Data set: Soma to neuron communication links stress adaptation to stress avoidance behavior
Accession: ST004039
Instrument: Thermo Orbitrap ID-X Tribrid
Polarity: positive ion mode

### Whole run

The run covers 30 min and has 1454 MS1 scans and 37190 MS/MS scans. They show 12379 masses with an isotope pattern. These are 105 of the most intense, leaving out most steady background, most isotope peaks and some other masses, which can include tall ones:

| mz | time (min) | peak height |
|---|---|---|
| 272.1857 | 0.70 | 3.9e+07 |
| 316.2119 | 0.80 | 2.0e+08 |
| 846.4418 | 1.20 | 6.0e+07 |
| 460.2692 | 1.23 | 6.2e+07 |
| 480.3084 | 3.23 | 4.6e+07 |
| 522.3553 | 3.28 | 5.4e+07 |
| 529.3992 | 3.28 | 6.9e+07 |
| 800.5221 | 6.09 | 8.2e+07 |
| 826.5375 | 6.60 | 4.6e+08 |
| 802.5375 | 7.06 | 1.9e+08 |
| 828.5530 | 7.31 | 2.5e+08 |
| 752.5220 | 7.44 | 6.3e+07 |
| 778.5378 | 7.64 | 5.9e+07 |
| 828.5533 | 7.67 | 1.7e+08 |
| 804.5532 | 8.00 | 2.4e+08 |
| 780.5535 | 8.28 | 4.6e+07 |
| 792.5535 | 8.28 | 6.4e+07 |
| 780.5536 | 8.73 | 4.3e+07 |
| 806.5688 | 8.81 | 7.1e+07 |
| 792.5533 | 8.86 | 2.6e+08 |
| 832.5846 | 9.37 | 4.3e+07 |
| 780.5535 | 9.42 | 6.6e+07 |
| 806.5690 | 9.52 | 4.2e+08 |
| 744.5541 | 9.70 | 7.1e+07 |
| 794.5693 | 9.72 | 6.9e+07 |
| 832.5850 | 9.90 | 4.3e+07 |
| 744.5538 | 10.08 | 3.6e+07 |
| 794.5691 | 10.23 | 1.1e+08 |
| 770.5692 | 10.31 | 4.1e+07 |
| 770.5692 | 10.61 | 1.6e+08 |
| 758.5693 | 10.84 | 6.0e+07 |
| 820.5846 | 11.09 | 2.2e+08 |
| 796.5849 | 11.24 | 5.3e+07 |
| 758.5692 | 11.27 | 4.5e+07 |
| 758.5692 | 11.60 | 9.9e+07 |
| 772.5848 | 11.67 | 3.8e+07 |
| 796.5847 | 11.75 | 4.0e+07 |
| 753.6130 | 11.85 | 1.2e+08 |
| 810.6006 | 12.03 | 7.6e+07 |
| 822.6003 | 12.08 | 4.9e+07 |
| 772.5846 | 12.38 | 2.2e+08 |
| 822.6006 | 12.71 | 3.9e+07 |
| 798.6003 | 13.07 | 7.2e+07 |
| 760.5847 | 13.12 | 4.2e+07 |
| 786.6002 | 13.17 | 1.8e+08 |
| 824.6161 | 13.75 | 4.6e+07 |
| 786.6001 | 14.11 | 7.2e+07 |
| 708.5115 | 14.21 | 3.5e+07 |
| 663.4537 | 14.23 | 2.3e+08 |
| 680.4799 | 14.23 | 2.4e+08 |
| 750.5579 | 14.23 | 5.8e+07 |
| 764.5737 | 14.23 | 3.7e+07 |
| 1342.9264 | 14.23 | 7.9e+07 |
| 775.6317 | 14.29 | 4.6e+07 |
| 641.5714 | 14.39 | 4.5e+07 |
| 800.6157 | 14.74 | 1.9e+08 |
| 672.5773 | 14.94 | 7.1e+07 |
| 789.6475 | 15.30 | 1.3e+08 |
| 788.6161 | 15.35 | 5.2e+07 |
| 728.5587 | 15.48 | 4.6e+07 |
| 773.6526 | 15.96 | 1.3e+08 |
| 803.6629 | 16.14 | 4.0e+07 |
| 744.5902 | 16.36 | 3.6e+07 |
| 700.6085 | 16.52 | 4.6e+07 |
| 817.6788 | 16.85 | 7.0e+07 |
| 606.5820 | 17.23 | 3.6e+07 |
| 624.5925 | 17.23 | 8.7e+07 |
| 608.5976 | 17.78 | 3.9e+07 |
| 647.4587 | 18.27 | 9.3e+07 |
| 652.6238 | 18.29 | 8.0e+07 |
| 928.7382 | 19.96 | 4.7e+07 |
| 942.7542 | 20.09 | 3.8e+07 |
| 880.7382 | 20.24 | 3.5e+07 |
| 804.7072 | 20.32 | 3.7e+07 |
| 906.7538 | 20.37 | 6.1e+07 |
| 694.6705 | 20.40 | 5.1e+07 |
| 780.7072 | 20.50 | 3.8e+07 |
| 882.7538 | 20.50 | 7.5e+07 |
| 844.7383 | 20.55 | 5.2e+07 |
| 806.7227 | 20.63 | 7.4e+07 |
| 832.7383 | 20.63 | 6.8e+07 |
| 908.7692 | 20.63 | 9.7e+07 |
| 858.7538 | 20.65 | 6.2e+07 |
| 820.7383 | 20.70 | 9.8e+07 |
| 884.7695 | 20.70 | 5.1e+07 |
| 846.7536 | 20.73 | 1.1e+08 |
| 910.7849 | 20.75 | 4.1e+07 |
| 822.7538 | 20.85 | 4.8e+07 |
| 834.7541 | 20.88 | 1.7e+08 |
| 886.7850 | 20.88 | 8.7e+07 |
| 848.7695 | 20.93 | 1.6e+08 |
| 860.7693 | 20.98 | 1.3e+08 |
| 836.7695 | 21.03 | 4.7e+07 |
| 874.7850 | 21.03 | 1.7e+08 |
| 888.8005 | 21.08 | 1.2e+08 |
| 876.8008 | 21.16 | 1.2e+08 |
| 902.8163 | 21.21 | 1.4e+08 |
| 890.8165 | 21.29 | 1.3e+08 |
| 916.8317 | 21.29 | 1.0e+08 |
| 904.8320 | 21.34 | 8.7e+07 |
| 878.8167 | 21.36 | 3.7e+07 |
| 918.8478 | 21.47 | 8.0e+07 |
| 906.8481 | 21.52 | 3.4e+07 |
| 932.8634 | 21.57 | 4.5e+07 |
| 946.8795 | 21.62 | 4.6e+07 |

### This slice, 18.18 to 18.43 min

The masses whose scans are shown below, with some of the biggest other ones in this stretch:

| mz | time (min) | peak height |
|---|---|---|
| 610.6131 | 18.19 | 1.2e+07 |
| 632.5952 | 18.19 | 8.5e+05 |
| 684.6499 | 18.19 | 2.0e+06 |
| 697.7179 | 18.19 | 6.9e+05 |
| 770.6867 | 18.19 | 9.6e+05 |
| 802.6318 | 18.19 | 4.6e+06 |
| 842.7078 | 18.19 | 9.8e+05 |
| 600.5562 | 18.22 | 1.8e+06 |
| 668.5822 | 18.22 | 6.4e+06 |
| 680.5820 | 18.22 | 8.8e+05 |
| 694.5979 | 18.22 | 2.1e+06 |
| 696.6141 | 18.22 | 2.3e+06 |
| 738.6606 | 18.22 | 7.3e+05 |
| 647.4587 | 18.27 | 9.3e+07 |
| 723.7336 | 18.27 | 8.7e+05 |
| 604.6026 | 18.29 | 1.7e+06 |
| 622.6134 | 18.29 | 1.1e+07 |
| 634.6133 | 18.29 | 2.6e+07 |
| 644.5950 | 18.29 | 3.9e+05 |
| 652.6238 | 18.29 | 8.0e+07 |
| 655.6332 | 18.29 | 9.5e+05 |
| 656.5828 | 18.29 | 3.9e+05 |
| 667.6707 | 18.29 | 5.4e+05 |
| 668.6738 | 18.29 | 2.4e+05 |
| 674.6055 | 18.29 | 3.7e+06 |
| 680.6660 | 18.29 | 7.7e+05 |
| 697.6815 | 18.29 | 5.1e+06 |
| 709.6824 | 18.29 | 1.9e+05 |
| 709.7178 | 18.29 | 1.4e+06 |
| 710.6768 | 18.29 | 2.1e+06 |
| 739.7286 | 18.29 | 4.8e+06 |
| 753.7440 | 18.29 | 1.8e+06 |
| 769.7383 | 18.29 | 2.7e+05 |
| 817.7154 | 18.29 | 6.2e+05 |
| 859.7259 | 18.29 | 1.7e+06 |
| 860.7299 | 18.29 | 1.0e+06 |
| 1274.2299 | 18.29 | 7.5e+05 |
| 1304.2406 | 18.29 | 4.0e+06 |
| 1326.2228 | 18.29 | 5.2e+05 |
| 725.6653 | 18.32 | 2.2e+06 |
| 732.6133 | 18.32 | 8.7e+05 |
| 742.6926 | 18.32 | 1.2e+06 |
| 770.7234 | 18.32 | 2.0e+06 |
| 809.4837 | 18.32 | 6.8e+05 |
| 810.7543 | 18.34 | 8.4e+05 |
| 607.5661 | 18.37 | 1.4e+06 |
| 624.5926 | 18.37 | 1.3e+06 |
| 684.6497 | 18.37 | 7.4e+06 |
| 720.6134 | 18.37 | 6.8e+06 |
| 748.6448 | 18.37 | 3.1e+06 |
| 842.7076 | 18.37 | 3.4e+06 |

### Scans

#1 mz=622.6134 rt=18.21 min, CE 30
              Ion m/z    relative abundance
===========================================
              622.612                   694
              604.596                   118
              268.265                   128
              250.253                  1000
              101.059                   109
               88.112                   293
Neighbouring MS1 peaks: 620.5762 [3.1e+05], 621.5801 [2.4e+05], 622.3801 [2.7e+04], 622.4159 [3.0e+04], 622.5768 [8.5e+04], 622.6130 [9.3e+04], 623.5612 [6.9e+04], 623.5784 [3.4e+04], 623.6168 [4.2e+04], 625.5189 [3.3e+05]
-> Likely formula C40H79NO3 ([M+H]+, ion C40H80NO3+). Estimated probability 0.98. Class: Sphingolipids.
Fragment ions: 88.112: C5H14N+ | 101.059: C5H9O2+ | 250.253: C17H32N+ | 622.612: C40H80NO3+ precursor

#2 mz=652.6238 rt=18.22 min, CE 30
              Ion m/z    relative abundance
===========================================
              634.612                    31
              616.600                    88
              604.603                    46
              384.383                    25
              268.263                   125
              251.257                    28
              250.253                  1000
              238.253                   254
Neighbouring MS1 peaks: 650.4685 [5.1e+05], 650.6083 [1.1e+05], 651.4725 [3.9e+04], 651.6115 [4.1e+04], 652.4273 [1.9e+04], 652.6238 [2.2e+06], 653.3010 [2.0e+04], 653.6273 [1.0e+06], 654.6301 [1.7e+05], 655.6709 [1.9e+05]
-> Likely formula C41H81NO4 ([M+H]+, ion C41H82NO4+). Estimated probability 0.99. Class: Sphingolipids.
Fragment ions: 238.253: C16H32N+ | 250.253: C17H32N+ | 268.263: C17H34NO+ | 604.603: C40H78NO2+ loss of CH4O2 | 616.600: C41H78NO2+ loss of 2 H2O

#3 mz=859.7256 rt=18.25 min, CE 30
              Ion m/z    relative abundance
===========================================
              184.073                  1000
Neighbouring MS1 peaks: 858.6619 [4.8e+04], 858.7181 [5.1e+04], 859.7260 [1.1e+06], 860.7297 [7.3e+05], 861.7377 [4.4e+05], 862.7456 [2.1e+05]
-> Tentatively the lipid SM 44:1;O3 (C49H99N2O7P, [M+H]+). Estimated probability 0.61.
Fragment ions: 184.073: C5H15NO4P+

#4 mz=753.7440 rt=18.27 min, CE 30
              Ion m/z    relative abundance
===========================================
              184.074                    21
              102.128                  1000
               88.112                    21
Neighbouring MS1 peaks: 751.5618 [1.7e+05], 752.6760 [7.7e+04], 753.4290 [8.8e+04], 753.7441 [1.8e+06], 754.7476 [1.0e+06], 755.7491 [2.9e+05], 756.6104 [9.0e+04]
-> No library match. Candidate ion formulas, none certain: C47H97N2O4+ 0.54. Fragments with one fitting formula: 102.128 C6H16N+.

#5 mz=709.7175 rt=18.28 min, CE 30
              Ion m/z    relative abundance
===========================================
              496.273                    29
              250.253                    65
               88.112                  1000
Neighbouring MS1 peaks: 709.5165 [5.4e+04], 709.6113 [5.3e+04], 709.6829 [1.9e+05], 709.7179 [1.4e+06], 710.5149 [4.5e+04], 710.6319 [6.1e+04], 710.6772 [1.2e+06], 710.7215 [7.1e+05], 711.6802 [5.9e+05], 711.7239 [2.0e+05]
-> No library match. Candidate ion formulas, none certain: C45H93N2O3+ 0.63. Top candidate: [M+H]+ of C45H92N2O3. Assuming C45H93N2O3+: assigned product ions: 250.253 C17H32N+, 88.112 C5H14N+.

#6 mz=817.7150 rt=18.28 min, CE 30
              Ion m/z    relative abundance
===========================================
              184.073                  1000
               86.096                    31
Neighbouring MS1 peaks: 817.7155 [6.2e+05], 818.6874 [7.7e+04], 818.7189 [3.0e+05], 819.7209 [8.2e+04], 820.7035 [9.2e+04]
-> Likely formula C47H97N2O6P ([M+H]+, ion C47H98N2O6P+). Estimated probability 0.89. Class: Sphingolipids.
Fragment ions: 184.073: C5H15NO4P+

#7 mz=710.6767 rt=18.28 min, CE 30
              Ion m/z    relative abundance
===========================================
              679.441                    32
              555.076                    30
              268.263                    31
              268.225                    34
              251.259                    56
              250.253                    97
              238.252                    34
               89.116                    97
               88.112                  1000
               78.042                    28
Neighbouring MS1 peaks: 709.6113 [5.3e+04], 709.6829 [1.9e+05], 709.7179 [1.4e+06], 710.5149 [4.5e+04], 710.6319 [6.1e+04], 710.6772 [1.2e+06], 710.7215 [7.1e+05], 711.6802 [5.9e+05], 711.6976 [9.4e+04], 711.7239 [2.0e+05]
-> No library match. Candidate ion formulas, none certain: C43H88N3O4+ 0.10. Fragments with one fitting formula: 88.112 C5H14N+.

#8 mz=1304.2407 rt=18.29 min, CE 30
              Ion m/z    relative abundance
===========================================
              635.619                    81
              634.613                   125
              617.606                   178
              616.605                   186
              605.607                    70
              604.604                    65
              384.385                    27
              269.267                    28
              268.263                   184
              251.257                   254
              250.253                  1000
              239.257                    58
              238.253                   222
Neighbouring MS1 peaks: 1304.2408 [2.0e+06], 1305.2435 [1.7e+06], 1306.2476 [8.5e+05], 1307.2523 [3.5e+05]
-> Comes out with scan 2, and together they fit one molecule, C41H81NO4, as [M+H]+ there and [2M+H]+ here. The ion is then C82H163N2O8+.
Fragment ions: 238.253: C16H32N+ | 250.253: C17H32N+ | 268.263: C17H34NO+

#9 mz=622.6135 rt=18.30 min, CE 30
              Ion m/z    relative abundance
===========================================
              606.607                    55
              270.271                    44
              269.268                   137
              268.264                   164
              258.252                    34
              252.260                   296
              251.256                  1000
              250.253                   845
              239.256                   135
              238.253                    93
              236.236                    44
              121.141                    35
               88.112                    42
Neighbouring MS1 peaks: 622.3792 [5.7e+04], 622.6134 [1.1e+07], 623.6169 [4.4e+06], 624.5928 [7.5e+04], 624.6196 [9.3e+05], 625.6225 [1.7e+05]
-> The ion is C40H80NO3+. This scan alone may not settle the call. Some main peaks are unassigned, so the spectrum may be mixed.

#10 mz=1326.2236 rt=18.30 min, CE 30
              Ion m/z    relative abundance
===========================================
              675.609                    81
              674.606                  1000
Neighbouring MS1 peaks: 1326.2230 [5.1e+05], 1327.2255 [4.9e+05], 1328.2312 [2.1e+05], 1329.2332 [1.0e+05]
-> Appears at about the same time as scan 2, and the two masses fit one molecule, C41H81NO4, as [M+H]+ there and [2M+Na]+ here. So this ion is probably C82H162N2NaO8+.

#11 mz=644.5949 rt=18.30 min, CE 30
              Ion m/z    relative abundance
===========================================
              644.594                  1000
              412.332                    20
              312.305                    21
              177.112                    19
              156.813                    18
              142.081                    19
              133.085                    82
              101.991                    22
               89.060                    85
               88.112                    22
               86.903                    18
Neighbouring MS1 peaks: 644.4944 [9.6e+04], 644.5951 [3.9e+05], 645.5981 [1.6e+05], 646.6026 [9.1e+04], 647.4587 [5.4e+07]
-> Elutes with scan 1, and together they fit one molecule, C40H79NO3, as [M+H]+ there and [M+Na]+ here. Tentatively the lipid Cer 40:1;O2 (C40H79NO3, [M+Na]+). Estimated probability 0.67.
Fragment ions: 88.112: C5H14N+ | 644.594: C40H79NNaO3+ precursor

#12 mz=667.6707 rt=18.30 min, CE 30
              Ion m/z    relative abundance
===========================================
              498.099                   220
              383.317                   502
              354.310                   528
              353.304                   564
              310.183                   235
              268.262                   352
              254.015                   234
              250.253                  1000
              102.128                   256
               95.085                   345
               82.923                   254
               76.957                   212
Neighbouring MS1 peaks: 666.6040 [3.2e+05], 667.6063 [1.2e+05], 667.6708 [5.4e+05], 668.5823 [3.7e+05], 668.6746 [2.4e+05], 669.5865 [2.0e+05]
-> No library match. Formula: undetermined. Fragments with one fitting formula: 102.128 C6H16N+, 95.085 C7H11+.

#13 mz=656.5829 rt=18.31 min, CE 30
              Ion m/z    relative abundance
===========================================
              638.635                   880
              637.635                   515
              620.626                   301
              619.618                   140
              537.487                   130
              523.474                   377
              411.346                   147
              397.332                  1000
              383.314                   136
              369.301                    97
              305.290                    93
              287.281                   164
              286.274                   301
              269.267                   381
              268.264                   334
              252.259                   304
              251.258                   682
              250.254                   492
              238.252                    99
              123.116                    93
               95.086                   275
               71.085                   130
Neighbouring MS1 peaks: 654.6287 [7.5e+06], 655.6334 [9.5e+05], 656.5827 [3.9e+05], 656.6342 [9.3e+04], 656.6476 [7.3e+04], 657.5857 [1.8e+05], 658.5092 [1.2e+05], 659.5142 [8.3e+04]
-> Tentative composition C39H78NO6+.

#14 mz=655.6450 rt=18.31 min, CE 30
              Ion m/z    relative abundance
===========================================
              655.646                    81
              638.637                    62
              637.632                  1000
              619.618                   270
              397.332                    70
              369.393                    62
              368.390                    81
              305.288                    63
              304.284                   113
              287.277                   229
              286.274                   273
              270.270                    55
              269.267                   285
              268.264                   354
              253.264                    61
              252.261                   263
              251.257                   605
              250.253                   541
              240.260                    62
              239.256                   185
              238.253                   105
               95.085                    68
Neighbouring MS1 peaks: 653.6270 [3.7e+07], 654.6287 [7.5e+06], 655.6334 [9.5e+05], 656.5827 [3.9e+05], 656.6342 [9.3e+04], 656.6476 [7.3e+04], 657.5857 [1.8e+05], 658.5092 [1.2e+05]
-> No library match. Formula: undetermined. Losses from the precursor: H2O to 637.632. Fragments with one fitting formula: 95.085 C7H11+.

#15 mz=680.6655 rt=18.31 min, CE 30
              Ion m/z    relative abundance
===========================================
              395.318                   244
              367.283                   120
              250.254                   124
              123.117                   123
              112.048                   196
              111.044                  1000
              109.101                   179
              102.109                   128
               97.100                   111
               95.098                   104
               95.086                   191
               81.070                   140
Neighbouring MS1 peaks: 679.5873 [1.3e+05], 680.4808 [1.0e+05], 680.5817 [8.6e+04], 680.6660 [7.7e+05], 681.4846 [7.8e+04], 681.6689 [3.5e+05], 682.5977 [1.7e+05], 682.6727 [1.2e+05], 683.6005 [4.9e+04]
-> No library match. Candidate ion formulas, none certain: C42H86N3O3+ 0.40. Fragments with one fitting formula: 111.044 C6H7O2+, 109.101 C8H13+, 95.086 C7H11+, 81.070 C6H9+.

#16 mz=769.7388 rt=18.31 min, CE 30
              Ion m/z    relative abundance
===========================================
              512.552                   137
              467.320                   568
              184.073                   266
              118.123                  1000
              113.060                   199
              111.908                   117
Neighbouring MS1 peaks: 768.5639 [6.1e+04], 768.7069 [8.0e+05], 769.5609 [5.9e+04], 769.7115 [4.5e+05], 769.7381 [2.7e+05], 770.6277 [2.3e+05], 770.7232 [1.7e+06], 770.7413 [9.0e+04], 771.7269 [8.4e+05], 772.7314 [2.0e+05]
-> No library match. Formula: undetermined. Fragments with one fitting formula: 118.123 C6H16NO+, 113.060 C6H9O2+. The spectrum may be mixed.

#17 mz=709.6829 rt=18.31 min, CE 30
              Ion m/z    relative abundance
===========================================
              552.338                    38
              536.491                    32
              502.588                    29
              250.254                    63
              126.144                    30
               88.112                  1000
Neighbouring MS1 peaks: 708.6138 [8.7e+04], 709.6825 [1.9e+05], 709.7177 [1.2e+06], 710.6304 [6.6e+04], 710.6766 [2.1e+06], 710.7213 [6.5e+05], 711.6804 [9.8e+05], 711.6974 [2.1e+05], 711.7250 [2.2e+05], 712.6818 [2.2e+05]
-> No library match. Candidate ion formulas, none certain: C44H89N2O4+ 0.14. Fragments with one fitting formula: 88.112 C5H14N+. The spectrum may be mixed.

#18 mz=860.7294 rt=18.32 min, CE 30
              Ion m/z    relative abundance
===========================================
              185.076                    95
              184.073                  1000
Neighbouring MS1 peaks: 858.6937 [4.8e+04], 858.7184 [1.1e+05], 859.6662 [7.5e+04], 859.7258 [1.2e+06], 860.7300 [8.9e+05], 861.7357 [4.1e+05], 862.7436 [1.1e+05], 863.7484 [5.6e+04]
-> Tentatively the lipid SM 44:1;O3 (C49H99N2O7P, [M+H]+). What was isolated is the M+1 isotope of that ion. Estimated probability 0.67.

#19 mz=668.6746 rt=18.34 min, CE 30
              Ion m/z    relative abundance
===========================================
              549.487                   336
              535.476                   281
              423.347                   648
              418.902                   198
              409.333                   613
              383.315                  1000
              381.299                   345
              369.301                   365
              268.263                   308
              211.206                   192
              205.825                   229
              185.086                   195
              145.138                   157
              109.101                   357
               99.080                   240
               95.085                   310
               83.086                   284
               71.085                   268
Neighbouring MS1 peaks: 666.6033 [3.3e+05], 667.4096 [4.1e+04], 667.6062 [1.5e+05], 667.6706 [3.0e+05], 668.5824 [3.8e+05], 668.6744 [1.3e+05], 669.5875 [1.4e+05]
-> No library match. Formula: undetermined. Fragments with one fitting formula: 109.101 C8H13+, 99.080 C6H11O+, 95.085 C7H11+, 83.086 C6H11+, 71.085 C5H11+. The spectrum may be mixed.

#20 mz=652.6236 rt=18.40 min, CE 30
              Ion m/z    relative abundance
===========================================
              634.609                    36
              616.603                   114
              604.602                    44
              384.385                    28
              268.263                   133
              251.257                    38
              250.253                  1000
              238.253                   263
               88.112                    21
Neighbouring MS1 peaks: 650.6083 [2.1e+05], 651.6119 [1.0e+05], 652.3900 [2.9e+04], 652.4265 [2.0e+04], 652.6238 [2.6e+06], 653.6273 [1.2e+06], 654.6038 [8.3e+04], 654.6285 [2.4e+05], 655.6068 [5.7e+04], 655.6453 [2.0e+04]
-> Likely formula C41H81NO4 ([M+H]+, ion C41H82NO4+). Estimated probability 0.99. Class: Sphingolipids.
Fragment ions: 238.253: C16H32N+ | 250.253: C17H32N+ | 268.263: C17H34NO+ | 604.602: C40H78NO2+ loss of CH4O2 | 616.603: C41H78NO2+ loss of 2 H2O

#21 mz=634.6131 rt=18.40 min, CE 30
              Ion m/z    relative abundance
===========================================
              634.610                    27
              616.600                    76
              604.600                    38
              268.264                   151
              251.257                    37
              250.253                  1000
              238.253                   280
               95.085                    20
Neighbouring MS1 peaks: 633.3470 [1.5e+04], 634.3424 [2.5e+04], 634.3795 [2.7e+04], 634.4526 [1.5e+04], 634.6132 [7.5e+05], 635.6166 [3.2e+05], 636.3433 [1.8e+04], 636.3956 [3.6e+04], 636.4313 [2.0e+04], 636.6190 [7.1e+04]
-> Appears at about the same time as scan 2, and together they fit one molecule, C41H81NO4, as [M+H]+ there and [M+H-H2O]+ here. The ion is then C41H80NO3+.
Fragment ions: 238.253: C16H32N+ | 250.253: C17H32N+ | 268.264: C17H34NO+ | 616.600: C41H78NO2+ loss of H2O | 634.610: C41H80NO3+ precursor

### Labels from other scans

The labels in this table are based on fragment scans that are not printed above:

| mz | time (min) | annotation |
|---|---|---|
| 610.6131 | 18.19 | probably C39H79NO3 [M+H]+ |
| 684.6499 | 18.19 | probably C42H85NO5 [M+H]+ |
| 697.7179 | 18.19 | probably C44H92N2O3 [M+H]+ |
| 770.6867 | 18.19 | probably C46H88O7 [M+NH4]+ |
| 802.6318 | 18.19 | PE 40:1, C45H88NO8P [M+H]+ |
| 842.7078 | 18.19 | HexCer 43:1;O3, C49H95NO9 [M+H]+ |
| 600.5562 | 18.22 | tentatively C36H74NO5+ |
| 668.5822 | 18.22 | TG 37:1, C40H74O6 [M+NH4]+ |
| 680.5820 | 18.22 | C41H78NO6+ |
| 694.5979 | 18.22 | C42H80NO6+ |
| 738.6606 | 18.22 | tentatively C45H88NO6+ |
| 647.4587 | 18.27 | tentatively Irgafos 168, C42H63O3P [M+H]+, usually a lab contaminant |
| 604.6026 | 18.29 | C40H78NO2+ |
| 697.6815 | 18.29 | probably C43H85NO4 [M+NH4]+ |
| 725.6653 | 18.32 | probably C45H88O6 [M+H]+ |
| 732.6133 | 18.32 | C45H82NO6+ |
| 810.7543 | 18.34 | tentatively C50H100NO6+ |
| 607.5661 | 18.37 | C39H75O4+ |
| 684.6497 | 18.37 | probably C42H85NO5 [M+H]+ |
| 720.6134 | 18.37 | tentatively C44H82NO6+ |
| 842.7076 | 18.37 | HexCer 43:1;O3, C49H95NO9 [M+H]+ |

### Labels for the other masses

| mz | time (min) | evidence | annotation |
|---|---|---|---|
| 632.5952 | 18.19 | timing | probably [M+Na]+ of the molecule that gives 610.6131 (C39H79NO3) |
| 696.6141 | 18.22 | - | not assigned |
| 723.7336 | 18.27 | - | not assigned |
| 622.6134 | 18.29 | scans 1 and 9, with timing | probably [M+H]+ of the molecule that gives 644.5950 (tentatively Cer 40:1;O2) |
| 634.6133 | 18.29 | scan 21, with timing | probably [M+H-H2O]+ of the molecule that gives 652.6238 (C41H81NO4) |
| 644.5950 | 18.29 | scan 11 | tentatively Cer 40:1;O2, C40H79NO3 [M+Na]+ |
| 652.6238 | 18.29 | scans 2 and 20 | probably C41H81NO4 [M+H]+ |
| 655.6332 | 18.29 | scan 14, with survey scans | probably an isotope peak of 652.6238 |
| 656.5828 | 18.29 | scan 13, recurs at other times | tentatively C39H78NO6+ (perhaps background, or a peak's tail) |
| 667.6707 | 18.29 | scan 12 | not assigned |
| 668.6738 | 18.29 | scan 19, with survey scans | probably an isotope peak of 667.6707 |
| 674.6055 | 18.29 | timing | probably [M+Na]+ of the molecule that gives 652.6238 (C41H81NO4) |
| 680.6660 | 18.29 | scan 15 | not assigned |
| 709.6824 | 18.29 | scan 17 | not assigned |
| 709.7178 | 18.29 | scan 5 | not assigned |
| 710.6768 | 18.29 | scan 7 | not assigned |
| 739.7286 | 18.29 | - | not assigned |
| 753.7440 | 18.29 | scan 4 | not assigned |
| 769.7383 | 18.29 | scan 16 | not assigned |
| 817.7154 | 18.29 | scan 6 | probably C47H97N2O6P [M+H]+ |
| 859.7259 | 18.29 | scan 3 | tentatively SM 44:1;O3, C49H99N2O7P [M+H]+ |
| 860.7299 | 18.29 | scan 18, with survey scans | probably an isotope peak of 859.7259 |
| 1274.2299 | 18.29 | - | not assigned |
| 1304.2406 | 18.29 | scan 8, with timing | probably [2M+H]+ of the molecule that gives 652.6238 (C41H81NO4) |
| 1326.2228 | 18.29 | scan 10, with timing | probably [2M+Na]+ of the molecule that gives 652.6238 (C41H81NO4) |
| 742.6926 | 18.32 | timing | probably [M+NH4]+ of the molecule that gives 725.6653 (C45H88O6) |
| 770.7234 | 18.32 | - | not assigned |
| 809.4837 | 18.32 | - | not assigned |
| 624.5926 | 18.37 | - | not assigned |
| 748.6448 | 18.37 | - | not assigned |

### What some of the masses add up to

- At 18.19 min, 2 masses probably come from one molecule, C39H79NO3: 610.6131 [M+H]+ and 632.5952 [M+Na]+.
- At 18.29 min, 2 masses probably come from one molecule, tentatively Cer 40:1;O2 (C40H79NO3): 644.5950 [M+Na]+ and 622.6134 [M+H]+.
- At 18.29 min, 5 masses probably come from one molecule, C41H81NO4: 652.6238 [M+H]+, 674.6055 [M+Na]+, 634.6133 [M+H-H2O]+, 1304.2406 [2M+H]+ and 1326.2228 [2M+Na]+.
- At 18.32 min, 2 masses probably come from one molecule, C45H88O6: 725.6653 [M+H]+ and 742.6926 [M+NH4]+.